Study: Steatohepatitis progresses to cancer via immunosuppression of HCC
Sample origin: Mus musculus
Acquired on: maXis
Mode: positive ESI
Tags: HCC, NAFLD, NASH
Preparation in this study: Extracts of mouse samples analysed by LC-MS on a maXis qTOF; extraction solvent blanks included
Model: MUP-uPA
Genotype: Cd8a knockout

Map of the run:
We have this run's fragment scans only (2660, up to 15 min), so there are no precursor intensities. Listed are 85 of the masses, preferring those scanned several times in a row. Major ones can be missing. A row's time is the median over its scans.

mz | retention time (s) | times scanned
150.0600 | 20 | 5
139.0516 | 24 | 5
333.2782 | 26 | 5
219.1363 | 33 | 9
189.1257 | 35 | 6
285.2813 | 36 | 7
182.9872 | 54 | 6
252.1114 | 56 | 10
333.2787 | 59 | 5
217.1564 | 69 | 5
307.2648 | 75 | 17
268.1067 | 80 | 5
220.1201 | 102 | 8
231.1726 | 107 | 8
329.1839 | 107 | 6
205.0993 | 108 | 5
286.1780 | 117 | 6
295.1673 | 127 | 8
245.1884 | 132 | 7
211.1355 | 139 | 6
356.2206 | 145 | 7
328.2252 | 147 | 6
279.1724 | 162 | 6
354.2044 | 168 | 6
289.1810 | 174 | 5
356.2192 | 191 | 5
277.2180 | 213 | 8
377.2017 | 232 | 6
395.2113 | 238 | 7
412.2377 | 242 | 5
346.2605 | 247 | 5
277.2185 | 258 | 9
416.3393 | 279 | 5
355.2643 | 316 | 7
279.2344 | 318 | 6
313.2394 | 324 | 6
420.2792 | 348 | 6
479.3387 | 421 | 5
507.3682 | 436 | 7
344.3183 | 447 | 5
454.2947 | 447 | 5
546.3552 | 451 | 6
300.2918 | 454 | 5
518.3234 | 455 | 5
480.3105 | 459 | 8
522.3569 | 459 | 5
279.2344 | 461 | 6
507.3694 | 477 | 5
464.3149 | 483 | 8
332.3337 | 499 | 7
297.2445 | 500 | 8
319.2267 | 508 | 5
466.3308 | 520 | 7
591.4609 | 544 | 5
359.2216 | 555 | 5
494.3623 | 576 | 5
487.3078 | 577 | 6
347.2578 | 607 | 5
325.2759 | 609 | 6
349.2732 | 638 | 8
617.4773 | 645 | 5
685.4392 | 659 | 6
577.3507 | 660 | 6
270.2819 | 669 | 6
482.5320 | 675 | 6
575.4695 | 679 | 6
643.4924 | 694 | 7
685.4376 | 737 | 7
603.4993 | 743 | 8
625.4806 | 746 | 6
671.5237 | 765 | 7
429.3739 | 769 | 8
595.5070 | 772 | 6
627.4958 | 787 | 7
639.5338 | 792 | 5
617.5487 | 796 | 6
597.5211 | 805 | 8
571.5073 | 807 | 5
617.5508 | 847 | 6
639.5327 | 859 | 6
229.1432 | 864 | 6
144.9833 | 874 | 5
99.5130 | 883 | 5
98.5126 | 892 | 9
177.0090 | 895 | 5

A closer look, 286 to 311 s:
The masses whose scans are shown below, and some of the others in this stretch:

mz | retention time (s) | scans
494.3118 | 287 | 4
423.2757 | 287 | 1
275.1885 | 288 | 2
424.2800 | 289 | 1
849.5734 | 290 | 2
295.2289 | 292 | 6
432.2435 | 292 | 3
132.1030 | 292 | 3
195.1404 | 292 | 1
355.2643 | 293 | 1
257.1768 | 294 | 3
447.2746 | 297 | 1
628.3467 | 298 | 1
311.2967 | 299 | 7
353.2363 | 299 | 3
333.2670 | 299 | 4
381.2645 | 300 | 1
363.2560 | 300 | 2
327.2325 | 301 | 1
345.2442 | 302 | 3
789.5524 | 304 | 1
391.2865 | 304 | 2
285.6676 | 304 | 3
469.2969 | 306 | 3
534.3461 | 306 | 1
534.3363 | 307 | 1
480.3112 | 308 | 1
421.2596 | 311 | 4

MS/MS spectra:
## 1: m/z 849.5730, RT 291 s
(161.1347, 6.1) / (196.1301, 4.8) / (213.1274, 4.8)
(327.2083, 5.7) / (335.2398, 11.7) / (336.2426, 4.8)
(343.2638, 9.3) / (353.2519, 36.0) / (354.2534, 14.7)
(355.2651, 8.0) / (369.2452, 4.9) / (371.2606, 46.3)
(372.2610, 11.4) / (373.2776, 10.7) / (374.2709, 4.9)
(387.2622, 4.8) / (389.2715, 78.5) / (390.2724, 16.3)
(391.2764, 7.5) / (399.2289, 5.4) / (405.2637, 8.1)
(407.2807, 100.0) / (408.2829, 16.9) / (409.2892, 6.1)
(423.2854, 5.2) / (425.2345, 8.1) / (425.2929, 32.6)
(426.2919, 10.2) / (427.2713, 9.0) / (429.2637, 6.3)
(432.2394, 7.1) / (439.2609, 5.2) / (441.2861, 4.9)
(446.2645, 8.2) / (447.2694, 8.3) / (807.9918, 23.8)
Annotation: Best ion formula, uncertain: C48H81O12+. Class: Steroids and steroid derivatives.
Fragment ions: 213.1274 C15H17O+; 327.2083 C25H27+; 343.2638 C23H35O2+; 353.2519 C17H37O7+; 355.2651 C24H35O2+; 371.2606 C24H35O3+; 389.2715 C24H37O4+; 399.2289 C28H31O2+; 405.2637 C24H37O5+; 407.2807 C24H39O5+; 423.2854 C28H39O3+; 425.2929 C24H41O6+; 427.2713 C23H39O7+; 429.2637 C26H37O5+; 439.2609 C31H35O2+; 441.2861 C24H41O7+

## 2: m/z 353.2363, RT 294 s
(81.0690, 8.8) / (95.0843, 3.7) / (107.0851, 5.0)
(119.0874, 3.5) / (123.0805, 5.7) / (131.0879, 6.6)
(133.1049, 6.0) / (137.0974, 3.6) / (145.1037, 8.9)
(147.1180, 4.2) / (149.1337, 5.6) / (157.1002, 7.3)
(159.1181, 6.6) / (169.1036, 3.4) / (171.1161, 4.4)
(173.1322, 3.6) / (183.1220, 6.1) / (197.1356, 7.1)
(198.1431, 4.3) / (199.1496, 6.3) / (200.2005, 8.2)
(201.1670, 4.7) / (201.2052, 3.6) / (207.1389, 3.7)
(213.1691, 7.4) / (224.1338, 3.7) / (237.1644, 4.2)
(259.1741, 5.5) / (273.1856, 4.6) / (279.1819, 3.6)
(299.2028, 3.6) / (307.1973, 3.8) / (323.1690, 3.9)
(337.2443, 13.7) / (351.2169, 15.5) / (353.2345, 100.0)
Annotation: Best ion formula, uncertain: C20H33O5+. A better scan would help confirm this.

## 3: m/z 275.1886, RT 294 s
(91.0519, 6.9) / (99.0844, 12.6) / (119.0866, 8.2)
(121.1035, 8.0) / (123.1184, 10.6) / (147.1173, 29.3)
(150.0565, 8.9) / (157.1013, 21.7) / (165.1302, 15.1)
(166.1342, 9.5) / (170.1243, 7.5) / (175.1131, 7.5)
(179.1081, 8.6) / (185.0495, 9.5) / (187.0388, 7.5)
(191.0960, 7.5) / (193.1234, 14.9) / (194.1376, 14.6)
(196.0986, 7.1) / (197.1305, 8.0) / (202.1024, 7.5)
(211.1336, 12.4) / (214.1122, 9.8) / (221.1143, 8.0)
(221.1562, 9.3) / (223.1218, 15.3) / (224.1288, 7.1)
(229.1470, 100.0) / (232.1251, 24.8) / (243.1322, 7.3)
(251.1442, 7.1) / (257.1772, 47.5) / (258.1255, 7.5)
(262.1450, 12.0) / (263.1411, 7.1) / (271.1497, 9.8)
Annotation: Losses from the precursor: H2O to 257.1772, C2H6O to 229.1470. Small ions: 123.1184 C9H15+. No confident formula. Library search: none.

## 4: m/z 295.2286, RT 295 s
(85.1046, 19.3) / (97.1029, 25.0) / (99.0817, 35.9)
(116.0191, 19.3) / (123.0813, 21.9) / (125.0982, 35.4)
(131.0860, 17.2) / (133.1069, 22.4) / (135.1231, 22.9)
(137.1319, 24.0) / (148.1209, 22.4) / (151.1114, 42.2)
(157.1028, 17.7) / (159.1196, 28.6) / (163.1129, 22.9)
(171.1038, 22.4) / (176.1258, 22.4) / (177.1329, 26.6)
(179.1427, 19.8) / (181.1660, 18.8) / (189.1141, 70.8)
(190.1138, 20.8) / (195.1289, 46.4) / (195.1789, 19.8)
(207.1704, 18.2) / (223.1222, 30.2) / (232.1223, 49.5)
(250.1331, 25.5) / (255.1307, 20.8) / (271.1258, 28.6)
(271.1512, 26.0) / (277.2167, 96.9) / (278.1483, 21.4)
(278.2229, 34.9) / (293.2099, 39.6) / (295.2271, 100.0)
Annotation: Best ion formula, uncertain: C18H31O3+. Much of the strong signal is not assigned to this ion.

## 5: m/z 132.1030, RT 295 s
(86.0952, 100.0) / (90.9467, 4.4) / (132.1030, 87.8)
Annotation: Likely formula C6H13NO2 ([M+H]+, ion C6H14NO2+). Class: Carboxylic acids and derivatives.
Fragment ions: 86.0952 C5H12N+ (loss of CH2O2); 132.1030 C6H14NO2+ (precursor)

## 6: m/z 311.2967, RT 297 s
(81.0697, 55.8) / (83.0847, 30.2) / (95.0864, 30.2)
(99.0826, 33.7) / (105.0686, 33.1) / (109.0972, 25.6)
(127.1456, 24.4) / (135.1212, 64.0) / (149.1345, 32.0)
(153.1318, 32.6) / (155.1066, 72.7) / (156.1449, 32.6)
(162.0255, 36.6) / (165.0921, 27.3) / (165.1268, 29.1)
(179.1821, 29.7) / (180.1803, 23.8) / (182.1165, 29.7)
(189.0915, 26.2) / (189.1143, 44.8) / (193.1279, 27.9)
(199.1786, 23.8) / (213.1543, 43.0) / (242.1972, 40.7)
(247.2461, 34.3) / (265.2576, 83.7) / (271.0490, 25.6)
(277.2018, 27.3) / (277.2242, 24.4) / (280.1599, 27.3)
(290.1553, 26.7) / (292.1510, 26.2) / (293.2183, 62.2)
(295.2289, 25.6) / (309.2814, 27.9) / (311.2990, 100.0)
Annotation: Small ions: 95.0864 C7H11+, 83.0847 C6H11+. No confident formula. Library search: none.

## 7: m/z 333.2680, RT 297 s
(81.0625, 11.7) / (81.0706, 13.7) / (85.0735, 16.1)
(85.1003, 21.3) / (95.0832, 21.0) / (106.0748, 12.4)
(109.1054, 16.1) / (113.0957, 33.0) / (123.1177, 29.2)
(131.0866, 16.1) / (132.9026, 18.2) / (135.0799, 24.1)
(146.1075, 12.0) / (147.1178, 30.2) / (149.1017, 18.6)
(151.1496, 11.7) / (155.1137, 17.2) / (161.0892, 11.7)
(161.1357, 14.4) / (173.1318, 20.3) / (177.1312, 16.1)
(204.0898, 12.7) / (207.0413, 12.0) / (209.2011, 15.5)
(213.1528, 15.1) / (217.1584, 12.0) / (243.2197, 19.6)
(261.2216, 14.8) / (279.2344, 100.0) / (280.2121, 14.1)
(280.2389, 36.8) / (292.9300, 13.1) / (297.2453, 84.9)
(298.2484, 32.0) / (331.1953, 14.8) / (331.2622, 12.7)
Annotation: Losses from the precursor: 2 H2O to 297.2453, 3 H2O to 279.2344. Small ions: 123.1177 C9H15+, 85.1003 C6H13+, 81.0706 C6H9+. No confident formula. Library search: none.

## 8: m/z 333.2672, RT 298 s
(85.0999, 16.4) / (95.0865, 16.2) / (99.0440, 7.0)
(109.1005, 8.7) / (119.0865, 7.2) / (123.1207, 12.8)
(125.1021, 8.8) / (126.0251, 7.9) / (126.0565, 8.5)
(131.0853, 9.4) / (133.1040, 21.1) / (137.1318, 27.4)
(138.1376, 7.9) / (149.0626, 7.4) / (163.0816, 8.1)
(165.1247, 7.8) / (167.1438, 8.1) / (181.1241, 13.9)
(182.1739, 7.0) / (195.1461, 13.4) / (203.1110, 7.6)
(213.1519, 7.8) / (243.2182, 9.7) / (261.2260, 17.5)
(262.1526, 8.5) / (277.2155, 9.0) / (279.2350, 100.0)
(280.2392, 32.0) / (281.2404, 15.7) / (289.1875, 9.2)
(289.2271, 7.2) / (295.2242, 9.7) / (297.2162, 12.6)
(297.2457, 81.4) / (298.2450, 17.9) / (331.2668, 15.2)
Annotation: The ion is C18H37O5+. A better scan would help confirm this.

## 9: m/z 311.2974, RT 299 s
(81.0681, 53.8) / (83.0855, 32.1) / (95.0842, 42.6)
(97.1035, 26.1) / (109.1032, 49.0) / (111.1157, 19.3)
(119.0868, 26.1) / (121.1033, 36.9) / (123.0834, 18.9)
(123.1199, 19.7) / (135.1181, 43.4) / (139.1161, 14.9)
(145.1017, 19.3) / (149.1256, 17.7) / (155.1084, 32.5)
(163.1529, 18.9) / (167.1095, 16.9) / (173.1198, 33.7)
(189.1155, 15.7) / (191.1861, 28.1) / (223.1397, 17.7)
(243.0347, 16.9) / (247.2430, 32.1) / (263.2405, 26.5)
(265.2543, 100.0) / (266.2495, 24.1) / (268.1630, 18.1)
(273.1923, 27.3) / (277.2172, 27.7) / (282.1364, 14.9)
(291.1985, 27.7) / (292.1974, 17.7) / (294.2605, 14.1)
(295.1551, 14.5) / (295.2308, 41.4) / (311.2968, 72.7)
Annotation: Best ion formula, uncertain: C20H39O2+. Much of the strong signal is not assigned to this ion.

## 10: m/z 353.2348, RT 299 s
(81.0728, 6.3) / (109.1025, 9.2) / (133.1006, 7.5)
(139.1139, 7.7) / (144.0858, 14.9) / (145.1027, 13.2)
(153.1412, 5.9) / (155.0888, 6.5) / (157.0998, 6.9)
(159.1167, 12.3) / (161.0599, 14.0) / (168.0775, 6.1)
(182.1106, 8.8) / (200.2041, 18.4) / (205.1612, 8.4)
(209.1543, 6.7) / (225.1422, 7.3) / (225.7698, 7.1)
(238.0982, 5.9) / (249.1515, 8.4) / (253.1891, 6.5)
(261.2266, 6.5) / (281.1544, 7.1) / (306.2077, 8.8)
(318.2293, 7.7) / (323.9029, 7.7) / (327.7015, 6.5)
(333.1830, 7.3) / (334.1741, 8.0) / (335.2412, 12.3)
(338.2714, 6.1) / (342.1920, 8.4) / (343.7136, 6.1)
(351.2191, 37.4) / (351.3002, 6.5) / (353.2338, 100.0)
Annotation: Best ion formula, uncertain: C20H33O5+. A better scan would help confirm this.

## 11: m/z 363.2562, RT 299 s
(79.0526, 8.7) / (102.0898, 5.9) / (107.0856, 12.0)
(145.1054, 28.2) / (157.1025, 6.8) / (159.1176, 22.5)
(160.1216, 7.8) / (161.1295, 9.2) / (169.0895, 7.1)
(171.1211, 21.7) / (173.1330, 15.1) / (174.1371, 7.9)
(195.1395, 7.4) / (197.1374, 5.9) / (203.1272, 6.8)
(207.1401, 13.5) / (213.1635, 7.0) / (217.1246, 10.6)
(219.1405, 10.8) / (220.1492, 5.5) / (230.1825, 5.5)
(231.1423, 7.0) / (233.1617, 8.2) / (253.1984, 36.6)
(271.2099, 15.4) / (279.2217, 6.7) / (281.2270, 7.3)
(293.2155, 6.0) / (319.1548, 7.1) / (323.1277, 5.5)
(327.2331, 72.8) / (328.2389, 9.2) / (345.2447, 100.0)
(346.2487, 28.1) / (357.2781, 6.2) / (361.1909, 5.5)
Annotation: Best ion formula, uncertain: C22H35O4+.
Fragment ions: 79.0526 C6H7+; 107.0856 C8H11+; 157.1025 C12H13+; 159.1176 C12H15+; 173.1330 C13H17+ (loss of C9H18O4); 195.1395 C12H19O2+ (loss of C10H16O2); 203.1272 C10H19O4+ (loss of C12H16); 213.1635 C16H21+ (loss of C6H14O4); 281.2270 C21H29+; 327.2331 C22H31O2+ (loss of 2 H2O); 345.2447 C22H33O3+ (loss of H2O)

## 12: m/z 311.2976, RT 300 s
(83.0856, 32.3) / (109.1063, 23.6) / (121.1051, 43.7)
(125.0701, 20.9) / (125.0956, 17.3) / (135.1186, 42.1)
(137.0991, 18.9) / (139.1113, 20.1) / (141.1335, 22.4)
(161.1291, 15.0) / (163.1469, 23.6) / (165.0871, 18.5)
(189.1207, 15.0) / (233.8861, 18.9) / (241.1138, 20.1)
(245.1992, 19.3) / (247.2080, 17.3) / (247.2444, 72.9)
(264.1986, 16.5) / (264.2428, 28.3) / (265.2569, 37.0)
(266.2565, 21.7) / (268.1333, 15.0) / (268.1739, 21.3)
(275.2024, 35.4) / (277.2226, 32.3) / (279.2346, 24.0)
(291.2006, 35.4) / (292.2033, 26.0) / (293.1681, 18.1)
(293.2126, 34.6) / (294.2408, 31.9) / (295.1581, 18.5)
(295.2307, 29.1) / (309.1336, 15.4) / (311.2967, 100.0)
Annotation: Best ion formula, uncertain: C20H39O2+. A better scan would help confirm this. Much of the strong signal is not assigned to this ion.

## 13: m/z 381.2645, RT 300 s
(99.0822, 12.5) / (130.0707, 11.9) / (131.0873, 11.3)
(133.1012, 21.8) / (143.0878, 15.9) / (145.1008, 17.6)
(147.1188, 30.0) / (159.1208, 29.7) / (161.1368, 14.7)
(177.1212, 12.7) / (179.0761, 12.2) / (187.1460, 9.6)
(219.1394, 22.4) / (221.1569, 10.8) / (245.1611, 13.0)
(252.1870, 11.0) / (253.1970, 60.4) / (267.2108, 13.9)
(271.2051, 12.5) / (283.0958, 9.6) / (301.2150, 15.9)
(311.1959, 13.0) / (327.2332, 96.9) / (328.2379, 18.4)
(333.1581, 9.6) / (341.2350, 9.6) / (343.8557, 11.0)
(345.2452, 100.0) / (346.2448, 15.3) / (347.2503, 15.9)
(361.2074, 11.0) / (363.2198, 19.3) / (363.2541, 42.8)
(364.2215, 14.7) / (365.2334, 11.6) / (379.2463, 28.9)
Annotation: The ion is C22H37O5+.
Fragment ions: 133.1012 C10H13+; 145.1008 C11H13+; 187.1460 C14H19+ (loss of C8H18O5); 219.1394 C14H19O2+ (loss of C8H18O3); 253.1970 C19H25+; 267.2108 C20H27+; 271.2051 C19H27O+; 301.2150 C20H29O2+; 327.2332 C22H31O2+ (loss of 3 H2O); 341.2350 C19H33O5+ (loss of C3H4); 345.2452 C22H33O3+ (loss of 2 H2O); 363.2541 C22H35O4+ (loss of H2O); 365.2334 C21H33O5+ (loss of CH4)

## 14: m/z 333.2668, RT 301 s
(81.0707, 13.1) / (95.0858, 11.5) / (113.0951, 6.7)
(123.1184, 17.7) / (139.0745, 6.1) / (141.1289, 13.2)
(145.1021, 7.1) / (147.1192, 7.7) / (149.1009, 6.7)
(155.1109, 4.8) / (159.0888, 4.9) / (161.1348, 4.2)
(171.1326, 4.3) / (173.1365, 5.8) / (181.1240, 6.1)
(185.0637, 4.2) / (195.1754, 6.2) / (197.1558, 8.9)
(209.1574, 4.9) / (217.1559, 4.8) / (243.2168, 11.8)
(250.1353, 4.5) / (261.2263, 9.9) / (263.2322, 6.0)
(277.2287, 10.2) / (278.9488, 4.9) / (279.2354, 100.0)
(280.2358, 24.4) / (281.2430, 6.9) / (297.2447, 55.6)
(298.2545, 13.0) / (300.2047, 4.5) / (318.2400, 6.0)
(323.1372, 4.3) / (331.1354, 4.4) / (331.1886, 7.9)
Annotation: The ion is C18H37O5+. A better scan would help confirm this.

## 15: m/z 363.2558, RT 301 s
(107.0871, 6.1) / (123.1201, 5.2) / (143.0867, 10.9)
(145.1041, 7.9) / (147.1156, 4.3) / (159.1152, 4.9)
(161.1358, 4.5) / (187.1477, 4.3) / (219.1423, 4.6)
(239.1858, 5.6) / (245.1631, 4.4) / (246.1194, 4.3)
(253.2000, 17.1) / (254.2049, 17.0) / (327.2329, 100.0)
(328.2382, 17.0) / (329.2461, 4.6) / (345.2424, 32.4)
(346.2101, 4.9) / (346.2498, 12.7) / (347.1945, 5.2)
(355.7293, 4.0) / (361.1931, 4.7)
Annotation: The ion is C22H35O4+. Class: Steroids and steroid derivatives.
Fragment ions: 107.0871 C8H11+; 143.0867 C11H11+; 147.1156 C11H15+; 159.1152 C12H15+; 187.1477 C14H19+ (loss of C8H16O4); 327.2329 C22H31O2+ (loss of 2 H2O); 345.2424 C22H33O3+ (loss of H2O)

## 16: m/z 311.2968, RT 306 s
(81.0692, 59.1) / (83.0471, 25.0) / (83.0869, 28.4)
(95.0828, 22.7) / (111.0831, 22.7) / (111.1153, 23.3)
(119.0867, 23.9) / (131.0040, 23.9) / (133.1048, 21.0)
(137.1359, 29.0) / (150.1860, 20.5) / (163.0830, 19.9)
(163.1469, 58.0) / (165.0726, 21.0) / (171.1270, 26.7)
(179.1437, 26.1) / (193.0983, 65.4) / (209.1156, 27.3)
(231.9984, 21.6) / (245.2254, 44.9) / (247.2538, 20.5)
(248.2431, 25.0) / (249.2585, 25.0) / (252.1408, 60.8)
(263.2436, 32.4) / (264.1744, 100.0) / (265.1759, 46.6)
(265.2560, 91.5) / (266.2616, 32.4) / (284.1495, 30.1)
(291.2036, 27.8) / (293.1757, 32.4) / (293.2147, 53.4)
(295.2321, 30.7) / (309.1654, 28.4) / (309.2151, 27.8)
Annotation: Losses from the precursor: C2H6O to 265.2560. Small ions: 111.1153 C8H15+, 83.0869 C6H11+. No confident formula. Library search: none.

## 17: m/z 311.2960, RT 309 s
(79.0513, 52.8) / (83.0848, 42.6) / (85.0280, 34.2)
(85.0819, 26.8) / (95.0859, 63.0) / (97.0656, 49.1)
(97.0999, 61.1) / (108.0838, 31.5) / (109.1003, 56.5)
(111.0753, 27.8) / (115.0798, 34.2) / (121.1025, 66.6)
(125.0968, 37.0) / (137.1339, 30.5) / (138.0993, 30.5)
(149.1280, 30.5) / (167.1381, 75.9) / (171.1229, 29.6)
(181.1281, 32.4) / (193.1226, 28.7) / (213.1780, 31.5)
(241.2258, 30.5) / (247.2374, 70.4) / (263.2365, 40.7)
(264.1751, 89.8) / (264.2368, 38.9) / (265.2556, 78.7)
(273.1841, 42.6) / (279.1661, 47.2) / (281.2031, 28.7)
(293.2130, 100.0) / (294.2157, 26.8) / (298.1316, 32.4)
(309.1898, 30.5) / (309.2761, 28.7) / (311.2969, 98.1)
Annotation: Best ion formula, uncertain: C20H39O2+. A better scan would help confirm this. Much of the strong signal is not assigned to this ion.

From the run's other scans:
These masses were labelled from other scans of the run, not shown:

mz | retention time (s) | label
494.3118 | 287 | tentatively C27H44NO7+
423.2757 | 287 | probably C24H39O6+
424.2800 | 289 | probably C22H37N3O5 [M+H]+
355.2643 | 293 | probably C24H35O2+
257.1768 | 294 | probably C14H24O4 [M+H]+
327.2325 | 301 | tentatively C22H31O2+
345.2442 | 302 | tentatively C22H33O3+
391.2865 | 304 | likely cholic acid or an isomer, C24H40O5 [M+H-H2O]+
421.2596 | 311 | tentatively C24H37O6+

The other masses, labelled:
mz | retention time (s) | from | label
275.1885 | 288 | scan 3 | no label
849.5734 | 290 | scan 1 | tentatively C48H81O12+
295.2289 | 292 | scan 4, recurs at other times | tentatively C18H31O3+ (the spectrum may be mixed) (perhaps background, or a peak's tail)
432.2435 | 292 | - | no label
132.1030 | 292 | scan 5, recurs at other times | probably C6H13NO2 [M+H]+ (perhaps background, or a peak's tail)
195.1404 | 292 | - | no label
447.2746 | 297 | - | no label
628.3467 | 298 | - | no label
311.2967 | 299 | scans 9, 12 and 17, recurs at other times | tentatively C20H39O2+ (the spectrum may be mixed) (perhaps background, or a peak's tail)
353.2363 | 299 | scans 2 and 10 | tentatively C20H33O5+
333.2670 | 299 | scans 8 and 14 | probably C18H37O5+
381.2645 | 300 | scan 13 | C22H37O5+
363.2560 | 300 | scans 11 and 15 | tentatively C22H35O4+
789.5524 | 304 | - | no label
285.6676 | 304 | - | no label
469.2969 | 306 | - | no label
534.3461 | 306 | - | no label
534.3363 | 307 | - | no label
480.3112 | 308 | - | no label